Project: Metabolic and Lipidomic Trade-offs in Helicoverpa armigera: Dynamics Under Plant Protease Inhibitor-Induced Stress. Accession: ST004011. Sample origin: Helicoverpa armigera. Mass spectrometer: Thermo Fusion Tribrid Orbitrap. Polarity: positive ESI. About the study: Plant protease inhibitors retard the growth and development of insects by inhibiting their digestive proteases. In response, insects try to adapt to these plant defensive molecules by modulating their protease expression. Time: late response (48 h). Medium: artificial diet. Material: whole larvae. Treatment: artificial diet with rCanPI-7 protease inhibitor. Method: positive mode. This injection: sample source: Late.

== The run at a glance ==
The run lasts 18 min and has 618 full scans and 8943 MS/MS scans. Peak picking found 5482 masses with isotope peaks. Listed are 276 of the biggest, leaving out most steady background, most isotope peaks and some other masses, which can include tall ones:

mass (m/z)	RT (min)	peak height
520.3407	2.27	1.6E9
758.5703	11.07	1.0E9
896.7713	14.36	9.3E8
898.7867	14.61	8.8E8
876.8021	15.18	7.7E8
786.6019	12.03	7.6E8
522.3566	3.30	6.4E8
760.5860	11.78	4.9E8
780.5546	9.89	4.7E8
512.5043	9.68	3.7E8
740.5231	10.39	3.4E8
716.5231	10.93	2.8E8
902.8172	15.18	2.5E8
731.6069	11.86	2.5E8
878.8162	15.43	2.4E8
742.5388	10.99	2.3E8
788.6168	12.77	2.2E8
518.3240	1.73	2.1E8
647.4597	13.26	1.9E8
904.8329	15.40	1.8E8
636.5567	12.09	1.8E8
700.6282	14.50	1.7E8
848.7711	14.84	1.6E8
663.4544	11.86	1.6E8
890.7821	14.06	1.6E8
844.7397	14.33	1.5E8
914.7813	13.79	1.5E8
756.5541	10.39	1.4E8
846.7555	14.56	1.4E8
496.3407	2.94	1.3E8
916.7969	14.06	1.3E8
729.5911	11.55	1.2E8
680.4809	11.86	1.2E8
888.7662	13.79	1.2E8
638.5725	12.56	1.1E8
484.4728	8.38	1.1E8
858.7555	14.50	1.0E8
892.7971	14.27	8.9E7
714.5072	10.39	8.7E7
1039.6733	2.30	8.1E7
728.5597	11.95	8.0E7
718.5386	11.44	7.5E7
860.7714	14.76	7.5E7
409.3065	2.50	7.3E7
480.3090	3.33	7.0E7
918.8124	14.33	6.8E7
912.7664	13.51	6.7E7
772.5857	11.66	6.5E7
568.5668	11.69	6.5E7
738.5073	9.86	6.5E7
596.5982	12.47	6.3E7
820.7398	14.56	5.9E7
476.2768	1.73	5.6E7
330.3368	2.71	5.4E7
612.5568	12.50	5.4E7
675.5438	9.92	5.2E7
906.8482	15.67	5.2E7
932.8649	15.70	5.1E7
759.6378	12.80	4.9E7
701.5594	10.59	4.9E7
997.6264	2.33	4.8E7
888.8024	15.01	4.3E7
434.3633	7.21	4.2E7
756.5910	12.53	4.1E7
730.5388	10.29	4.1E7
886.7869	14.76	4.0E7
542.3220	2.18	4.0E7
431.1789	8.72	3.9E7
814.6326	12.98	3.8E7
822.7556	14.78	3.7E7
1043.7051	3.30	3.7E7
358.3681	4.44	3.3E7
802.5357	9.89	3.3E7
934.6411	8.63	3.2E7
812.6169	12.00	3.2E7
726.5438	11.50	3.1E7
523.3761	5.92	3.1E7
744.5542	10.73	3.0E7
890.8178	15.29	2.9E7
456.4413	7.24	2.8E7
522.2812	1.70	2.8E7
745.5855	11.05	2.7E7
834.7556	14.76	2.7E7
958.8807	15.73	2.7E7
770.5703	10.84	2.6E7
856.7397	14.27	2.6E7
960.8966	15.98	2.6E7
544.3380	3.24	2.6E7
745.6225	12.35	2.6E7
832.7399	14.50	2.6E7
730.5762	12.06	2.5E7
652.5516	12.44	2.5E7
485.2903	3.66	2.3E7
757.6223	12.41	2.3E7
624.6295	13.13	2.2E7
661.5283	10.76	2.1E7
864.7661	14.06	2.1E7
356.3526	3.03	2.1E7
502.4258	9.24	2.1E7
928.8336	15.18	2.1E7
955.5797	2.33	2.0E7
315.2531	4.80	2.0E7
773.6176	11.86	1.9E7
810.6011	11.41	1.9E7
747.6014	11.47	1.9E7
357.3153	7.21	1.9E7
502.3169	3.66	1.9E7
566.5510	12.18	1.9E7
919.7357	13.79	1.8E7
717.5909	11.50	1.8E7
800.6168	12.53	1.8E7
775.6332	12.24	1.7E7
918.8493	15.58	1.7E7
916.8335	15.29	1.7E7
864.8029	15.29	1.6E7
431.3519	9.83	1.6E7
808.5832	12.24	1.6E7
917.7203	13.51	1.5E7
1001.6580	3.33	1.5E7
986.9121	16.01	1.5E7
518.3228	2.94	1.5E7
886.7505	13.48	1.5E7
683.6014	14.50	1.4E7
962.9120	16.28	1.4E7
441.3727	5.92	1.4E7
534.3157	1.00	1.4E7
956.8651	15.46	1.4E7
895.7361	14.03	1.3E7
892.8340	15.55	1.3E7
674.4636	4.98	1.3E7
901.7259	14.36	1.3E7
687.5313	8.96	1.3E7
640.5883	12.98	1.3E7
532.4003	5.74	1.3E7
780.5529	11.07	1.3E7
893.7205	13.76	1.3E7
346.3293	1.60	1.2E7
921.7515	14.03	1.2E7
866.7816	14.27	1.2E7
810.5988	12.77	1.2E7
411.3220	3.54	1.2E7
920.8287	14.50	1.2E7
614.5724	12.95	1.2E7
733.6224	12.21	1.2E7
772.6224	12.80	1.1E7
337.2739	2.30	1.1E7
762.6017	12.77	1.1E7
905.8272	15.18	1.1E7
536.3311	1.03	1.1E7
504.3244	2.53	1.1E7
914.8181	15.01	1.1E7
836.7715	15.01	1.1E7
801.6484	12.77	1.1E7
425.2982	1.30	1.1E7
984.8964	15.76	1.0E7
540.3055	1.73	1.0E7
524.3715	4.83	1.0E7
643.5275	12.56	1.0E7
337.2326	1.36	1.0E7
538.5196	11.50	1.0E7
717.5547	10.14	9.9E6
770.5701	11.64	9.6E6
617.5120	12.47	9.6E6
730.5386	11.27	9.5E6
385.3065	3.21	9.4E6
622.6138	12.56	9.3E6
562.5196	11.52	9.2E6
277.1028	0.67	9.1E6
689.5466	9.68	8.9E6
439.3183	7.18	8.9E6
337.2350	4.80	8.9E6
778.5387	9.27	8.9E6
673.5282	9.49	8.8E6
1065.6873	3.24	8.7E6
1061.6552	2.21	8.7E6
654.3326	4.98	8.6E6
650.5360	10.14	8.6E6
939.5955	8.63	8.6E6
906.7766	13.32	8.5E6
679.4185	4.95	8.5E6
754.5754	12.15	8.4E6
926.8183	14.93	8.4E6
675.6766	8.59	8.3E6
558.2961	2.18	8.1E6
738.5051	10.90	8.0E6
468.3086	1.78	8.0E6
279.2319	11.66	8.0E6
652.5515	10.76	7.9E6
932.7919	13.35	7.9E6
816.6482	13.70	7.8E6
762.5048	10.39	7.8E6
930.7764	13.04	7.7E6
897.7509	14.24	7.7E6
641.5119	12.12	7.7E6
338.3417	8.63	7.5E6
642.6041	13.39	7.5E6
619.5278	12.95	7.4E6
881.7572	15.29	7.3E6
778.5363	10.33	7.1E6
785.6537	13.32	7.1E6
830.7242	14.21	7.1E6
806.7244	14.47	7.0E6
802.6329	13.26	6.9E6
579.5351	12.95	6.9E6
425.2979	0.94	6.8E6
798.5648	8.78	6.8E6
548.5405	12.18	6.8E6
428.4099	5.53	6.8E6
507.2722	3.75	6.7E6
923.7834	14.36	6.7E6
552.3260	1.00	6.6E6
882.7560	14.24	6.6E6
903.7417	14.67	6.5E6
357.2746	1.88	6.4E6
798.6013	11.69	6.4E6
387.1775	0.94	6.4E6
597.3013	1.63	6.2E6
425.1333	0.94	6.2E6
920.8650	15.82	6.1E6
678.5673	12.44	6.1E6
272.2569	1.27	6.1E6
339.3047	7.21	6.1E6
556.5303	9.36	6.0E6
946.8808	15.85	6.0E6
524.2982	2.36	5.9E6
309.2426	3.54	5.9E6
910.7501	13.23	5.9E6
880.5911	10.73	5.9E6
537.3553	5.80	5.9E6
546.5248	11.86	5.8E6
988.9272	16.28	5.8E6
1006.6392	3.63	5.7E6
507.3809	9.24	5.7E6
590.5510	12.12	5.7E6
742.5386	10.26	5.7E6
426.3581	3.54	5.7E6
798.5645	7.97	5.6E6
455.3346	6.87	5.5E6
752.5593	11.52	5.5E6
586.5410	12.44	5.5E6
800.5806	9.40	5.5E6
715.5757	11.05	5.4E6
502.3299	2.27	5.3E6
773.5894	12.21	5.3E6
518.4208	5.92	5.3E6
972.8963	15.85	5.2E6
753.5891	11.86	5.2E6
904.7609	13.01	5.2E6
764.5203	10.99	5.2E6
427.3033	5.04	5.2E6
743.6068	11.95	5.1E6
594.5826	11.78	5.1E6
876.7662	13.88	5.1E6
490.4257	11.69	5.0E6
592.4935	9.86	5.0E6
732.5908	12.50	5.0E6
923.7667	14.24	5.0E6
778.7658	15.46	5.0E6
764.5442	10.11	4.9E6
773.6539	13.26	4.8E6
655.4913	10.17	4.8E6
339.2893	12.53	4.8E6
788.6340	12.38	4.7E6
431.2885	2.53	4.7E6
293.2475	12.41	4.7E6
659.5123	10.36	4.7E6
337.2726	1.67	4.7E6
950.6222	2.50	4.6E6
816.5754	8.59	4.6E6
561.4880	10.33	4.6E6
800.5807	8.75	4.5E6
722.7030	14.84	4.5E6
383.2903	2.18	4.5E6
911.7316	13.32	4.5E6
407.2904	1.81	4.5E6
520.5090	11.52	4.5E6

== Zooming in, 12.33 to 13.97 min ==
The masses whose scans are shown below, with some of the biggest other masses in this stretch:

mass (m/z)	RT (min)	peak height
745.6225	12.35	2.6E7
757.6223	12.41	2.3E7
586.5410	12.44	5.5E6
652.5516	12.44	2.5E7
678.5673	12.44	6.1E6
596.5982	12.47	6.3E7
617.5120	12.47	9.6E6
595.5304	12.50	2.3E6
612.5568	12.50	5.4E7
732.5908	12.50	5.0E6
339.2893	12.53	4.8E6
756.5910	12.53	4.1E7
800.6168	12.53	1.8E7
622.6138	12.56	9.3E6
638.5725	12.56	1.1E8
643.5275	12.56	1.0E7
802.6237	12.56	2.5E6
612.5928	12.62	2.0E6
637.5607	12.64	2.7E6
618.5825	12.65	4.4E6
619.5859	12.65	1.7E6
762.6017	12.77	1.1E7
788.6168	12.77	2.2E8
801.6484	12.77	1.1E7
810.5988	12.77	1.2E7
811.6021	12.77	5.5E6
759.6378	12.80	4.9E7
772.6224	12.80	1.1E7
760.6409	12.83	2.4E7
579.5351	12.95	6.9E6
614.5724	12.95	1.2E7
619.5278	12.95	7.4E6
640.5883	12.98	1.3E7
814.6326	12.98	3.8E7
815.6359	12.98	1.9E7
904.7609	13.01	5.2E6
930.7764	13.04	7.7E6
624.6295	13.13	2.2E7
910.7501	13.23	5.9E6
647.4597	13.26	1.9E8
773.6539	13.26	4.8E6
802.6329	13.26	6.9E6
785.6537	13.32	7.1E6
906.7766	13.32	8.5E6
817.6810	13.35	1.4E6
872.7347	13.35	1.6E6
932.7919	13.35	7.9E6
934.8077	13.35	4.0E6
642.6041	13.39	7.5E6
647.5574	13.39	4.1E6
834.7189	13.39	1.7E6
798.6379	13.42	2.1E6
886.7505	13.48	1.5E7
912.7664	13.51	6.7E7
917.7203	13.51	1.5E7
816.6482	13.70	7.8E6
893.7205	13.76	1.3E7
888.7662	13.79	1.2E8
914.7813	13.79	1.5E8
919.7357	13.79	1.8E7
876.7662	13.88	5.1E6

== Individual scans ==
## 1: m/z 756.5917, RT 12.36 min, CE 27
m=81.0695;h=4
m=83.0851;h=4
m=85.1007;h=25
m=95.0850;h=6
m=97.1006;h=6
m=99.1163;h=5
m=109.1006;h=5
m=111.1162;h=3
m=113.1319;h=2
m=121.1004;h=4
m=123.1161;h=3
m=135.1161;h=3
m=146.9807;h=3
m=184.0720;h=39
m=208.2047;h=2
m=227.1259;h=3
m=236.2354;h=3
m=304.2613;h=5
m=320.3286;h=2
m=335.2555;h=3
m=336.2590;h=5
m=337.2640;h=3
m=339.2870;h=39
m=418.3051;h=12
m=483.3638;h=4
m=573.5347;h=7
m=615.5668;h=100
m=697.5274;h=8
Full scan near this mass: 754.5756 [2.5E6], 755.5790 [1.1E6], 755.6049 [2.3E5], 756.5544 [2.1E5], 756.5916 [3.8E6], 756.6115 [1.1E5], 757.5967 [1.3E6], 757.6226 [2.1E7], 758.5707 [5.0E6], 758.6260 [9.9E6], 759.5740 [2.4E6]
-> Ion formula C43H83NO7P+; adduct and structure open. Estimated probability 0.97.
Peak formulas, by exact mass:
m/z 81.0695 C6H9+
m/z 83.0851 C6H11+
m/z 85.1007 C6H13+
m/z 95.0850 C7H11+
m/z 97.1006 C7H13+
m/z 99.1163 C7H15+
m/z 109.1006 C8H13+
m/z 184.0720 C5H15NO4P+
m/z 304.2613 C20H34NO+
m/z 339.2870 C21H39O3+
m/z 418.3051 C22H45NO4P+
m/z 615.5668 C41H75O3+

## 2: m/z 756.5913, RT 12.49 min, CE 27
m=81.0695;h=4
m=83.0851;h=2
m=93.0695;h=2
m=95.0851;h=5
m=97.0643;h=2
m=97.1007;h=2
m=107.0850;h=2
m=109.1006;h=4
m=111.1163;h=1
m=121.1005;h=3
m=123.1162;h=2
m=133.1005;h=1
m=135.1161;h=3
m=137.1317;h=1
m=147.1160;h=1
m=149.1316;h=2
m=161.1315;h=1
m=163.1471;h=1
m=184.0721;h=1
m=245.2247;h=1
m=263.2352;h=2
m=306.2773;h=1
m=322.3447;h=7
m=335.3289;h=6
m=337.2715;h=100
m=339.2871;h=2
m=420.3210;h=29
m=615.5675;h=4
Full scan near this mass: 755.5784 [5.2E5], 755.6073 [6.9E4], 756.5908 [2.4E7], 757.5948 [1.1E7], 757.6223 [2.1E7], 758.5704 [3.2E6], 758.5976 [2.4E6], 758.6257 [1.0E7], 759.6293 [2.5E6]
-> Ion formula C43H83NO7P+; adduct and structure open. Estimated probability 1.00. Class: Glycerophospholipids.
Peak formulas, by exact mass:
m/z 81.0695 C6H9+
m/z 95.0851 C7H11+
m/z 322.3447 C22H44N+
m/z 335.3289 C23H43O+
m/z 337.2715 C21H37O3+
m/z 420.3210 C22H47NO4P+

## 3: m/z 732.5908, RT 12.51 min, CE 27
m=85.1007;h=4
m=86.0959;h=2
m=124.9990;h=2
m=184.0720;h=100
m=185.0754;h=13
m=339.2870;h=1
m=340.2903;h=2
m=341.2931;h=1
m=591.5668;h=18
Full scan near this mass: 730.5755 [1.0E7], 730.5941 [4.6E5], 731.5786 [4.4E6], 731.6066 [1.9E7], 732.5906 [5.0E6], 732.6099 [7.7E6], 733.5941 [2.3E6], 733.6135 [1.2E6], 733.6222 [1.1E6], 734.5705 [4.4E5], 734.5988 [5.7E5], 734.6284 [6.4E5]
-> Ion formula C41H83NO7P+; adduct and structure open. Estimated probability 0.99.
Peak formulas, by exact mass:
m/z 85.1007 C6H13+
m/z 184.0720 C5H15NO4P+
m/z 591.5668 C39H75O3+

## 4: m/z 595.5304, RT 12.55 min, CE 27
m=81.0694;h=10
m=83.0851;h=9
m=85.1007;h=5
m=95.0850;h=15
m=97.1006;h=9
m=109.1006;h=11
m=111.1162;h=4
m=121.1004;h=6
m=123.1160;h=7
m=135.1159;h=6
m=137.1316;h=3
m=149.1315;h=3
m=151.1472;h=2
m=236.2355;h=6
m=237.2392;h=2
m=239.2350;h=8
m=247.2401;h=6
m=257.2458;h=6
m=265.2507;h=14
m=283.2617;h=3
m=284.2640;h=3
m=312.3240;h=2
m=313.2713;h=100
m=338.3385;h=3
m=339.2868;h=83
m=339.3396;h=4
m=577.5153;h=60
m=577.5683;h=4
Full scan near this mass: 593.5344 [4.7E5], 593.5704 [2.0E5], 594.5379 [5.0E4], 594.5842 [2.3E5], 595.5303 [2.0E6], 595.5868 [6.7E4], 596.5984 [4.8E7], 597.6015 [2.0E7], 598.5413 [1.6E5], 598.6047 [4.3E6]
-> Best ion formula, uncertain: C37H71O5+.
Peak formulas, by exact mass:
m/z 81.0694 C6H9+
m/z 83.0851 C6H11+
m/z 85.1007 C6H13+
m/z 95.0850 C7H11+
m/z 97.1006 C7H13+
m/z 109.1006 C8H13+
m/z 121.1004 C9H13+
m/z 123.1160 C9H15+
m/z 135.1159 C10H15+
m/z 239.2350 C16H31O+
m/z 247.2401 C18H31+
m/z 257.2458 C16H33O2+
m/z 265.2507 C18H33O+
m/z 313.2713 C19H37O3+
m/z 339.2868 C21H39O3+
m/z 577.5153 C37H69O4+ (loss of H2O)

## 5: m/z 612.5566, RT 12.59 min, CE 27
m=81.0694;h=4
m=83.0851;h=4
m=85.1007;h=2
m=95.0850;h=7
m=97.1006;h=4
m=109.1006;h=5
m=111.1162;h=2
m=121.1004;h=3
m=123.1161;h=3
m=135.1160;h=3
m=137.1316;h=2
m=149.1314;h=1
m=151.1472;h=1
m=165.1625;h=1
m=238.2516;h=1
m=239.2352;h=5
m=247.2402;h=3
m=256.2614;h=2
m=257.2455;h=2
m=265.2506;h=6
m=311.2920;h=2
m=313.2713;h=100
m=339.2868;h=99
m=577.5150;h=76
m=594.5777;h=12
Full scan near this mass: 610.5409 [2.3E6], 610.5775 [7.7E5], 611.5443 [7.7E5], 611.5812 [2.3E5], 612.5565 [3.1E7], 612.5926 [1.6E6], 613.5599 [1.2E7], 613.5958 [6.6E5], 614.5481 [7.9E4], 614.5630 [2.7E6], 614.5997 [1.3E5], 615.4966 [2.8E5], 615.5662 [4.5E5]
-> Comes out with scan 4, and the two masses fit one molecule, C37H70O5, as [M+H]+ there and [M+NH4]+ here. Fragments are those of a diacylglycerol. Mass fits DG 16:0_18:1, C37H70O5, as [M+NH4]+.
Peak formulas, by exact mass:
m/z 95.0850 C7H11+
m/z 109.1006 C8H13+
m/z 239.2352 C16H31O+
m/z 265.2506 C18H33O+
m/z 313.2713 C19H37O3+
m/z 339.2868 C21H39O3+
m/z 577.5150 C37H69O4+ (loss of H2O + NH3)

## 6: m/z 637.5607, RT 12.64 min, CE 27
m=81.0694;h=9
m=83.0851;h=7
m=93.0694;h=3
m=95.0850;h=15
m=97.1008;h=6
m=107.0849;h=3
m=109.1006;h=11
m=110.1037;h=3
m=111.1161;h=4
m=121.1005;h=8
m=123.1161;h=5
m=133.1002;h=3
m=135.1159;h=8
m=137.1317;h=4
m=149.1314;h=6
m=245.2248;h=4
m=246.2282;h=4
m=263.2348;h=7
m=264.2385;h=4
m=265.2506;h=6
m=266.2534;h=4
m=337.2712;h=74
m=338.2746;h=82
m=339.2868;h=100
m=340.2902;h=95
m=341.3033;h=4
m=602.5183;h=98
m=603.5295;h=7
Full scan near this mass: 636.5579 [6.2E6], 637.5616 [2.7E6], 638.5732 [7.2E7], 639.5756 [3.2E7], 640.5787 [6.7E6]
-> Best ion formula, uncertain: C39H74NO5+. What was isolated is the M+1 isotope of that ion.

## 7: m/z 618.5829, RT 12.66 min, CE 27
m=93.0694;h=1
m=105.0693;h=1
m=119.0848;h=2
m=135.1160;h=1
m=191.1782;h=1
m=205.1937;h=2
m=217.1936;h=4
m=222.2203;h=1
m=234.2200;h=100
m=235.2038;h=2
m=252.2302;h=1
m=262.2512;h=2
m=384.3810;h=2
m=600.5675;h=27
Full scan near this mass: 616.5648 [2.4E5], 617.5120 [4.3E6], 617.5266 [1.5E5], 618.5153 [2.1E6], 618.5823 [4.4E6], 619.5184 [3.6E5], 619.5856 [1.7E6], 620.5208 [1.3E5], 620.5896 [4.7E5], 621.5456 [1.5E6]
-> A weak lead: Cer 40:3;O2, C40H75NO3, [M+H]+. Estimated probability 0.60.
Peak formulas, by exact mass:
m/z 217.1936 C16H25+
m/z 234.2200 C16H28N+
m/z 600.5675 C40H74NO2+ (loss of H2O)

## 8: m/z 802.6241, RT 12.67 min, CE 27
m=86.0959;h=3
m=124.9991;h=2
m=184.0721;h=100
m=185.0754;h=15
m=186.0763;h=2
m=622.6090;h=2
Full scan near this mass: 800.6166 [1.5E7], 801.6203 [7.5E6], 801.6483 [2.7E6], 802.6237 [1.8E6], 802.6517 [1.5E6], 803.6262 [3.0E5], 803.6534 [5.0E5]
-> Best ion formula, uncertain: C45H87NO8P+.

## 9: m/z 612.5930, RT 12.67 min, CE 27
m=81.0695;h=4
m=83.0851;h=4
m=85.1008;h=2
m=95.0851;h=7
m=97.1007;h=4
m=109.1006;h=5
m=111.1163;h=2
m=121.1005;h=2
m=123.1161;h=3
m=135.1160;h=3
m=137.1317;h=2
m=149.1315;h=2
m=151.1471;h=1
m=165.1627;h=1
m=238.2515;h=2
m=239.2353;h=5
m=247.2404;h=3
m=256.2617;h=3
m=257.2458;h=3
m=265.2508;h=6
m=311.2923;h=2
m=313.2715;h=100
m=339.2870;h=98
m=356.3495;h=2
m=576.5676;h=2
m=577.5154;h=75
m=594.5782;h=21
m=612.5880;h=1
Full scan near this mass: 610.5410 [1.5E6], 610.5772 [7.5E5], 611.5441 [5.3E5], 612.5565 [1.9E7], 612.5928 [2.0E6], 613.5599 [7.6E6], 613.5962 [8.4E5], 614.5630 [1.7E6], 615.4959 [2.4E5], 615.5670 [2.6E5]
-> Ion formula C38H78NO4+; adduct and structure open. Some main peaks are unassigned, so the spectrum may be mixed. The spectrum may be mixed.

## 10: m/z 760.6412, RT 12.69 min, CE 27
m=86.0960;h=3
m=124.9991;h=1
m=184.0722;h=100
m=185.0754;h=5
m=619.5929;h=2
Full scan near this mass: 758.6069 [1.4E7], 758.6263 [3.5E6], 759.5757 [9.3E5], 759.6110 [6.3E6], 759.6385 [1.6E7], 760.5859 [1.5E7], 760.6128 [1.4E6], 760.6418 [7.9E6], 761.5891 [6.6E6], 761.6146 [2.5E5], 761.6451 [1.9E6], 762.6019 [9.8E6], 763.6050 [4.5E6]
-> [M+H]+ of SM 38:1;O2, C43H87N2O6P. What was isolated is the M+1 isotope of that ion. Estimated probability 0.93. The spectrum may be mixed.

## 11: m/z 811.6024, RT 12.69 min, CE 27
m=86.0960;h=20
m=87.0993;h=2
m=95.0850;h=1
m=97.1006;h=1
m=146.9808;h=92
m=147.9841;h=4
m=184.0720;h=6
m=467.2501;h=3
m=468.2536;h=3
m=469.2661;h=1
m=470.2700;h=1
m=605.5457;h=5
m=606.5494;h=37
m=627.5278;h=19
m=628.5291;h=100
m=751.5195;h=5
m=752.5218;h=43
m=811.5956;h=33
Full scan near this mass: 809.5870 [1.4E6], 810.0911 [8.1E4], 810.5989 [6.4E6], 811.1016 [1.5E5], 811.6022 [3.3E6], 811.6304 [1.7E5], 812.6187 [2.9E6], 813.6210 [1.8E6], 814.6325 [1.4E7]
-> Mass differences fit C3H9N to 752.5218. By mass alone: 86.0960 C5H12N+.

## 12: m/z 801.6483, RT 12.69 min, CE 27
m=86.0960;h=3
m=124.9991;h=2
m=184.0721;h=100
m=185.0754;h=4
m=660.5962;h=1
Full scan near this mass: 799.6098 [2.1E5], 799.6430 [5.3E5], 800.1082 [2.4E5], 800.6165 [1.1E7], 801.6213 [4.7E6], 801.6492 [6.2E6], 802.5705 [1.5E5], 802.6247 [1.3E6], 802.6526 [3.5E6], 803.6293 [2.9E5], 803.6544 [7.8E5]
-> Best ion formula, uncertain: C45H90N2O7P+. This ion alone may not settle the call. Estimated probability 0.70.
Peak formulas, by exact mass:
m/z 184.0721 C5H15NO4P+

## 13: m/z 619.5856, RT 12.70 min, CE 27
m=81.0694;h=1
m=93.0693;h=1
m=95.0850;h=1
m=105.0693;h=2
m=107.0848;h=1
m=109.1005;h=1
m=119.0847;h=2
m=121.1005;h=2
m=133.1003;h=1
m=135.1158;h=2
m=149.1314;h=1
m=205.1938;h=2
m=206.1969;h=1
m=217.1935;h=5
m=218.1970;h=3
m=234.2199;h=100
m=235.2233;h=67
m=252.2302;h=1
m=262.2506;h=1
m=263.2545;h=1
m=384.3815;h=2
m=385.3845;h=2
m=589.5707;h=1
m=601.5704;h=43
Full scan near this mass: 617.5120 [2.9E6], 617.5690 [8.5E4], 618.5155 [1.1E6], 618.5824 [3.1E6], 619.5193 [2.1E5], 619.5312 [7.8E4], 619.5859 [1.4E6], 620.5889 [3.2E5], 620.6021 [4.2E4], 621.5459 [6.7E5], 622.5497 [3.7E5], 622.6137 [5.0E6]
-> Ion formula C40H76NO3+; adduct and structure open. What was isolated is the M+1 isotope of that ion.

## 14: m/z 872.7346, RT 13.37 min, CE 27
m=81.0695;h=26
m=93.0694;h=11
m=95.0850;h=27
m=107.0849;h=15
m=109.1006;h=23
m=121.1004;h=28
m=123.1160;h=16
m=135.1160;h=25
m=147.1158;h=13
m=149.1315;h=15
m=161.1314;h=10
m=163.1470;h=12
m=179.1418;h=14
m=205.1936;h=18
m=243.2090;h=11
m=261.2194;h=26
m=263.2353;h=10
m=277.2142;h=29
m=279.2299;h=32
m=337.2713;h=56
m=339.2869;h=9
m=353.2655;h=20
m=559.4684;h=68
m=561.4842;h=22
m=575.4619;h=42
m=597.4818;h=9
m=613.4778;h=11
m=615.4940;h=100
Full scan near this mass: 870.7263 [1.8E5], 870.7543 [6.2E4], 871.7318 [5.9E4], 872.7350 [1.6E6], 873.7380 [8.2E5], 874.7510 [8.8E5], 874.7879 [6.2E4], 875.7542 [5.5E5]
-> Best ion formula, uncertain: C54H98NO7+.
Peak formulas, by exact mass:
m/z 81.0695 C6H9+
m/z 93.0694 C7H9+
m/z 95.0850 C7H11+
m/z 107.0849 C8H11+
m/z 109.1006 C8H13+
m/z 121.1004 C9H13+
m/z 123.1160 C9H15+
m/z 135.1160 C10H15+
m/z 147.1158 C11H15+
m/z 149.1315 C11H17+
m/z 161.1314 C12H17+
m/z 163.1470 C12H19+
m/z 179.1418 C12H19O+
m/z 205.1936 C15H25+
m/z 243.2090 C18H27+
m/z 261.2194 C18H29O+
m/z 263.2353 C18H31O+
m/z 277.2142 C18H29O2+
m/z 279.2299 C18H31O2+
m/z 337.2713 C21H37O3+
m/z 339.2869 C21H39O3+
m/z 353.2655 C21H37O4+
m/z 559.4684 C36H63O4+
m/z 561.4842 C36H65O4+
m/z 575.4619 C36H63O5+
m/z 597.4818 C39H65O4+
m/z 613.4778 C39H65O5+
m/z 615.4940 C39H67O5+

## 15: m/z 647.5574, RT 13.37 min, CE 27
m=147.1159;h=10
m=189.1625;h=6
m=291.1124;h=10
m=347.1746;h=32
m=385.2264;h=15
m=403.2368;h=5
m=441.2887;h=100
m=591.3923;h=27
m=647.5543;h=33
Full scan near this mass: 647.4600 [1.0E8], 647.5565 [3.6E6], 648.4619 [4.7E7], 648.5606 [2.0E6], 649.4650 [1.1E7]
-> Ion formula C39H76NaO5+; adduct and structure open. This ion alone may not settle the call. The spectrum may be mixed.

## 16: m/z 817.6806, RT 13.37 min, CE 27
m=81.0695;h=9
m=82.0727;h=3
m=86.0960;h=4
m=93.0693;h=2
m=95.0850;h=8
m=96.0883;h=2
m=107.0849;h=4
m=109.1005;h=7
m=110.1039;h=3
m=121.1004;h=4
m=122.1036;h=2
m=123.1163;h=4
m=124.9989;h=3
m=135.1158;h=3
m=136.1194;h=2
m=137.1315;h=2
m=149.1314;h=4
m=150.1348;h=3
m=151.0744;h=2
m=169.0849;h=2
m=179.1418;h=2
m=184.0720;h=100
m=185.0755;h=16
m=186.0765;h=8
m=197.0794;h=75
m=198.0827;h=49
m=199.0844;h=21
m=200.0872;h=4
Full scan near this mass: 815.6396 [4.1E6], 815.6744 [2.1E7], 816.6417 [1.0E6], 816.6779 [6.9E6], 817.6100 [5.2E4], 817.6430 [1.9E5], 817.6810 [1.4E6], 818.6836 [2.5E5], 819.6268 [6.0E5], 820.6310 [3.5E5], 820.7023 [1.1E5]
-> By mass alone: 109.1005 C8H13+, 95.0850 C7H11+, 81.0695 C6H9+.

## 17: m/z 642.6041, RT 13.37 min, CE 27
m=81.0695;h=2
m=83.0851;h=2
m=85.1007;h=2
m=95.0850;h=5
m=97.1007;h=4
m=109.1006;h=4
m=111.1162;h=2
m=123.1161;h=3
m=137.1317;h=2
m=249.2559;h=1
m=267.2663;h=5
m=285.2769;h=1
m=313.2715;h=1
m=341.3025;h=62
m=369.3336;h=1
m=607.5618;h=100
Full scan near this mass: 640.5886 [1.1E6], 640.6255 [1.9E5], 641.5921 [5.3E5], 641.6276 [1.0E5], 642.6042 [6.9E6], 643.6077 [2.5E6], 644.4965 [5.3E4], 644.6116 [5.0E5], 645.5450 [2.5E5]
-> Fragments are those of a diacylglycerol. Mass fits DG 18:0_18:0, C39H76O5, as [M+NH4]+.
Peak formulas, by exact mass:
m/z 95.0850 C7H11+
m/z 267.2663 C18H35O+
m/z 341.3025 C21H41O3+
m/z 607.5618 C39H75O4+ (loss of H2O + NH3)

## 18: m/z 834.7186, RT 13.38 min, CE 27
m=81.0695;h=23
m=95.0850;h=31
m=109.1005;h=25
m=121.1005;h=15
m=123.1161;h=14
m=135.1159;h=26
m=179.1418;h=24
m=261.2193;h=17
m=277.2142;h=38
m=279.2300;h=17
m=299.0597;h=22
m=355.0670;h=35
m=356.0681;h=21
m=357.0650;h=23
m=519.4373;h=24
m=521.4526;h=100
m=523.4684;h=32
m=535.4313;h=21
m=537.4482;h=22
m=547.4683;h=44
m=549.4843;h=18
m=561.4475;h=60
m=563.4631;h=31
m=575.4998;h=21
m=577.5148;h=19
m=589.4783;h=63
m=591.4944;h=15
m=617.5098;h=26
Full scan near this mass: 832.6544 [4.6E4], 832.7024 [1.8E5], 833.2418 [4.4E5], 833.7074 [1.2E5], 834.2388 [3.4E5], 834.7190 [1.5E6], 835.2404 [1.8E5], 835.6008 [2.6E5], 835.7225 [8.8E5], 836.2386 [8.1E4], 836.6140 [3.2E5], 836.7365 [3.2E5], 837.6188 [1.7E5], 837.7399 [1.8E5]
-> Best ion formula, uncertain: C51H96NO7+. Estimated probability 0.71.
Peak formulas, by exact mass:
m/z 81.0695 C6H9+
m/z 95.0850 C7H11+
m/z 109.1005 C8H13+
m/z 121.1005 C9H13+
m/z 123.1161 C9H15+
m/z 135.1159 C10H15+
m/z 179.1418 C12H19O+
m/z 261.2193 C18H29O+
m/z 277.2142 C18H29O2+
m/z 279.2300 C18H31O2+
m/z 519.4373 C33H59O4+
m/z 521.4526 C33H61O4+
m/z 523.4684 C33H63O4+
m/z 535.4313 C33H59O5+
m/z 537.4482 C33H61O5+
m/z 547.4683 C35H63O4+
m/z 549.4843 C35H65O4+
m/z 561.4475 C35H61O5+
m/z 563.4631 C35H63O5+
m/z 575.4998 C37H67O4+
m/z 577.5148 C37H69O4+
m/z 589.4783 C37H65O5+
m/z 591.4944 C37H67O5+
m/z 617.5098 C39H69O5+

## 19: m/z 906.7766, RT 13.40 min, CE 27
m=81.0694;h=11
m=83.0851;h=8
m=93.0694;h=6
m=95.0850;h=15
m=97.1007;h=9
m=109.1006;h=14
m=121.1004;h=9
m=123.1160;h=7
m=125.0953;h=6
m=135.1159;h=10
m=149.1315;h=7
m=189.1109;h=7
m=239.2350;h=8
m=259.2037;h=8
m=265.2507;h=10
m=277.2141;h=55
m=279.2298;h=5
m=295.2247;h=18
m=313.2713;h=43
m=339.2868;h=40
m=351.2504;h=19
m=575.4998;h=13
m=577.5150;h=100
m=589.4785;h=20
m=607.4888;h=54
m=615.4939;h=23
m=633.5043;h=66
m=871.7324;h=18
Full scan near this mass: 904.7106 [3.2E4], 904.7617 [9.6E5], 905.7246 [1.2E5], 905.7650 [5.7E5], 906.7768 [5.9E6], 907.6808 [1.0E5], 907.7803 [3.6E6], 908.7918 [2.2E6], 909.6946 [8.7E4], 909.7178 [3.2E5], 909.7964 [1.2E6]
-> Best ion formula, uncertain: C55H104NO8+.
Peak formulas, by exact mass:
m/z 81.0694 C6H9+
m/z 83.0851 C6H11+
m/z 93.0694 C7H9+
m/z 95.0850 C7H11+
m/z 97.1007 C7H13+
m/z 109.1006 C8H13+
m/z 121.1004 C9H13+
m/z 123.1160 C9H15+
m/z 125.0953 C8H13O+
m/z 135.1159 C10H15+
m/z 149.1315 C11H17+
m/z 189.1109 C9H17O4+
m/z 239.2350 C16H31O+
m/z 259.2037 C18H27O+
m/z 265.2507 C18H33O+
m/z 277.2141 C18H29O2+
m/z 279.2298 C18H31O2+
m/z 295.2247 C18H31O3+
m/z 313.2713 C19H37O3+
m/z 339.2868 C21H39O3+
m/z 351.2504 C21H35O4+
m/z 575.4998 C37H67O4+
m/z 577.5150 C37H69O4+
m/z 589.4785 C37H65O5+
m/z 607.4888 C37H67O6+
m/z 633.5043 C39H69O6+
m/z 871.7324 C55H99O7+ (loss of H2O + NH3)

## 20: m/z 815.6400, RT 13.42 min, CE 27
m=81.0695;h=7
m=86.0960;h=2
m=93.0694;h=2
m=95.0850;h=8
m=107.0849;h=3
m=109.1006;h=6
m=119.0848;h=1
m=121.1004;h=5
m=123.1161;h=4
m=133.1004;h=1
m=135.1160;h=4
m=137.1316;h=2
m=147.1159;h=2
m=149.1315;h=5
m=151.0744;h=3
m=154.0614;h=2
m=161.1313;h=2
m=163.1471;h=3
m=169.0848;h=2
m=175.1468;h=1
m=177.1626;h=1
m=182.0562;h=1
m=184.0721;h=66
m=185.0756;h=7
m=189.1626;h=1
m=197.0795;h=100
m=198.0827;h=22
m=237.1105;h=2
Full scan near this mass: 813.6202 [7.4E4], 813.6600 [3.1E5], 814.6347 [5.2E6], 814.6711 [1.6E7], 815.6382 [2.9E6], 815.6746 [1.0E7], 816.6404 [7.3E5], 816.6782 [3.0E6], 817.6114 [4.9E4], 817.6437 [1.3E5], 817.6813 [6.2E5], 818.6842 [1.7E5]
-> Probably PC 38:2, C46H88NO8P, as [M+H]+. What was isolated is the M+1 isotope of that ion. Estimated probability 0.86. The spectrum may be mixed.

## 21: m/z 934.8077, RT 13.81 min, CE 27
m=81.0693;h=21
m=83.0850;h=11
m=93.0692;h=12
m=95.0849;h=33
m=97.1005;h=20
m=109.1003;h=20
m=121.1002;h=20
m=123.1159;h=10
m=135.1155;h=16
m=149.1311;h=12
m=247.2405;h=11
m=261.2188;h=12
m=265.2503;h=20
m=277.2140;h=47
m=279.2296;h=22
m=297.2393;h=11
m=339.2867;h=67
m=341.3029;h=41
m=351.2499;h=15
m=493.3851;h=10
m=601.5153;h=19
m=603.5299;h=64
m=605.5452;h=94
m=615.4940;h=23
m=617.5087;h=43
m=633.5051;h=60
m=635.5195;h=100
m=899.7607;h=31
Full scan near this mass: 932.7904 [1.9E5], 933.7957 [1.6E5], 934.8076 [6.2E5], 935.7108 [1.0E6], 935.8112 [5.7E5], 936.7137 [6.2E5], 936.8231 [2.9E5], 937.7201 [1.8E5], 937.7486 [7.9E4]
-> Best ion formula, uncertain: C57H108NO8+.
Peak formulas, by exact mass:
m/z 81.0693 C6H9+
m/z 83.0850 C6H11+
m/z 93.0692 C7H9+
m/z 95.0849 C7H11+
m/z 97.1005 C7H13+
m/z 109.1003 C8H13+
m/z 121.1002 C9H13+
m/z 123.1159 C9H15+
m/z 135.1155 C10H15+
m/z 149.1311 C11H17+
m/z 247.2405 C18H31+
m/z 261.2188 C18H29O+
m/z 265.2503 C18H33O+
m/z 277.2140 C18H29O2+
m/z 279.2296 C18H31O2+
m/z 339.2867 C21H39O3+
m/z 341.3029 C21H41O3+
m/z 351.2499 C21H35O4+
m/z 493.3851 C30H53O5+
m/z 601.5153 C39H69O4+
m/z 603.5299 C39H71O4+
m/z 605.5452 C39H73O4+
m/z 617.5087 C39H69O5+
m/z 633.5051 C39H69O6+
m/z 635.5195 C39H71O6+
m/z 899.7607 C57H103O7+ (loss of H2O + NH3)

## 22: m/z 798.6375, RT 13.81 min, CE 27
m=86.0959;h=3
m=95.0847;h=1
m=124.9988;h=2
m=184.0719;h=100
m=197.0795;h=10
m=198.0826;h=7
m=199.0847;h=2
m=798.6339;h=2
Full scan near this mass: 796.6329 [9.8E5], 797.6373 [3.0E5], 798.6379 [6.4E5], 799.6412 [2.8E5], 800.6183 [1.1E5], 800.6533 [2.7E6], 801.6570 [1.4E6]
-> Level 3: PC O-38:3 | C46H88NO7P | [M+H]+.
Peak formulas, by exact mass:
m/z 184.0719 C5H15NO4P+
m/z 197.0795 C10H13O4+
m/z 798.6339 precursor

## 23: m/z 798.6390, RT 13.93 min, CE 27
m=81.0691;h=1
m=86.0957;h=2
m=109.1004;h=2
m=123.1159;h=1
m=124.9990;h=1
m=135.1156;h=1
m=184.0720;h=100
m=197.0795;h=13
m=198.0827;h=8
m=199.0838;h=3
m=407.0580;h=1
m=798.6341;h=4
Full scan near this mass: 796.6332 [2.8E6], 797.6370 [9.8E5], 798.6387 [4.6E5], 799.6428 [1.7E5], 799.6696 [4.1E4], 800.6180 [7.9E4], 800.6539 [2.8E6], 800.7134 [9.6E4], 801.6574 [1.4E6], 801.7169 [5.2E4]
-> ether phosphatidylcholine; PC O-38:3; C46H88NO7P; [M+H]+. Sum composition; the individual chains are not resolved.
Peak formulas, by exact mass:
m/z 184.0720 C5H15NO4P+
m/z 197.0795 C10H13O4+
m/z 798.6341 precursor

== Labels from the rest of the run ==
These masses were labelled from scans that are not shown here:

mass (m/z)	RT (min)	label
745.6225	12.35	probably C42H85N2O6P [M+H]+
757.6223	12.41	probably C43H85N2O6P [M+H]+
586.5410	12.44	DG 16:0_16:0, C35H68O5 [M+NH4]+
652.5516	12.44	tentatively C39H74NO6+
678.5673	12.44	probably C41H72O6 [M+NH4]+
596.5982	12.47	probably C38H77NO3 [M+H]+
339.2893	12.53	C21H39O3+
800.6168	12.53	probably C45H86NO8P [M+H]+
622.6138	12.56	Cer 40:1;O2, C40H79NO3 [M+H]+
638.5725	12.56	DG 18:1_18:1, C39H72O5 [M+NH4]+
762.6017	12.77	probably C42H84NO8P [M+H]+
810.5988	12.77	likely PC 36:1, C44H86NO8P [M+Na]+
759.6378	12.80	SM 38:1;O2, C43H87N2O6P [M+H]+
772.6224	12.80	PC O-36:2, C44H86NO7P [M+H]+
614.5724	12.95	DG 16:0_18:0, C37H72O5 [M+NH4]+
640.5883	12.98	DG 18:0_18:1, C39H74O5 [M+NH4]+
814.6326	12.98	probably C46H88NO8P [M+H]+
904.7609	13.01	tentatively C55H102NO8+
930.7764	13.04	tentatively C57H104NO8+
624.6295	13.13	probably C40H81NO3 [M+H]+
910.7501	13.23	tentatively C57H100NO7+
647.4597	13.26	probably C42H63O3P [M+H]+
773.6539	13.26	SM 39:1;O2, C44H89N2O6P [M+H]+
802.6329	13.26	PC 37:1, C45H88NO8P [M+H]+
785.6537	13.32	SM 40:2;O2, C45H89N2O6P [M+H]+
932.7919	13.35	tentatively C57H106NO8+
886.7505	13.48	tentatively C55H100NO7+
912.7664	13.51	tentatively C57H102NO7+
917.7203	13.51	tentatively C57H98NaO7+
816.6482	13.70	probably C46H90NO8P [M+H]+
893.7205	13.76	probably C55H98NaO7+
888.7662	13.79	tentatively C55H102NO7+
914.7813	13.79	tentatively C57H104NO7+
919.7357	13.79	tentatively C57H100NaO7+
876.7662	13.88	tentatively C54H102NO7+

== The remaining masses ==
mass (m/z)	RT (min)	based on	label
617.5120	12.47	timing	probably [M+Na]+ of the molecule that gives 612.5568 (DG 16:0_18:1)
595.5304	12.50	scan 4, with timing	probably [M+H]+ of the molecule that gives 612.5568 (DG 16:0_18:1)
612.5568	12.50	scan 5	DG 16:0_18:1, C37H70O5 [M+NH4]+
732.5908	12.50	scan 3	C41H83NO7P+
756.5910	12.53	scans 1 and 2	C43H83NO7P+
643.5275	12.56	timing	probably [M+Na]+ of the molecule that gives 638.5725 (DG 18:1_18:1)
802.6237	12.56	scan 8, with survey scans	probably an isotope peak of 800.6168
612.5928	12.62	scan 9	probably C38H78NO4+ (the spectrum may be mixed)
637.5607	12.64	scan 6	perhaps an isotope peak of C39H74NO5+
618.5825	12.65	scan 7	tentatively Cer 40:3;O2, C40H75NO3 [M+H]+
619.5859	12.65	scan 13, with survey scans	probably an isotope peak of 618.5825
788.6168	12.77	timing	probably [M+H]+ of the molecule that gives 810.5988 (likely PC 36:1)
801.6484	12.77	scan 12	tentatively C45H90N2O7P+
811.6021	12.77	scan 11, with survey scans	probably an isotope peak of 810.5988
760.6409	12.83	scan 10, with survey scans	probably an isotope peak of 759.6378
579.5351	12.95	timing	probably [M+H-H2O]+ of the molecule that gives 614.5724 (DG 16:0_18:0)
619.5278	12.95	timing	probably [M+Na]+ of the molecule that gives 614.5724 (DG 16:0_18:0)
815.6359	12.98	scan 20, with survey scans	probably an isotope peak of 814.6326
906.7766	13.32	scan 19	tentatively C55H104NO8+
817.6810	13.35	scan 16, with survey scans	probably an isotope peak of 814.6710
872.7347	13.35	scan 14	tentatively C54H98NO7+
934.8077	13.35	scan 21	tentatively C57H108NO8+
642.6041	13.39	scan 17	DG 18:0_18:0, C39H76O5 [M+NH4]+
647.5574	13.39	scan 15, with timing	probably [M+Na]+ of the molecule that gives 642.6041 (DG 18:0_18:0)
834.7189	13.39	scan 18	tentatively C51H96NO7+
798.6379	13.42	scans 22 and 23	PC O-38:3, C46H88NO7P [M+H]+

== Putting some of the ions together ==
- At 12.50 min, 3 masses probably come from one molecule, DG 16:0_18:1 (C37H70O5): 612.5568 [M+NH4]+, 595.5304 [M+H]+ and 617.5120 [M+Na]+.
- At 12.56 min, 2 masses probably come from one molecule, DG 18:1_18:1 (C39H72O5): 638.5725 [M+NH4]+ and 643.5275 [M+Na]+.
- At 12.77 min, 2 masses probably come from one molecule, likely PC 36:1 (C44H86NO8P): 810.5988 [M+Na]+ and 788.6168 [M+H]+.
- At 12.95 min, 3 masses probably come from one molecule, DG 16:0_18:0 (C37H72O5): 614.5724 [M+NH4]+, 619.5278 [M+Na]+ and 579.5351 [M+H-H2O]+.
- At 13.39 min, 2 masses probably come from one molecule, DG 18:0_18:0 (C39H76O5): 642.6041 [M+NH4]+ and 647.5574 [M+Na]+.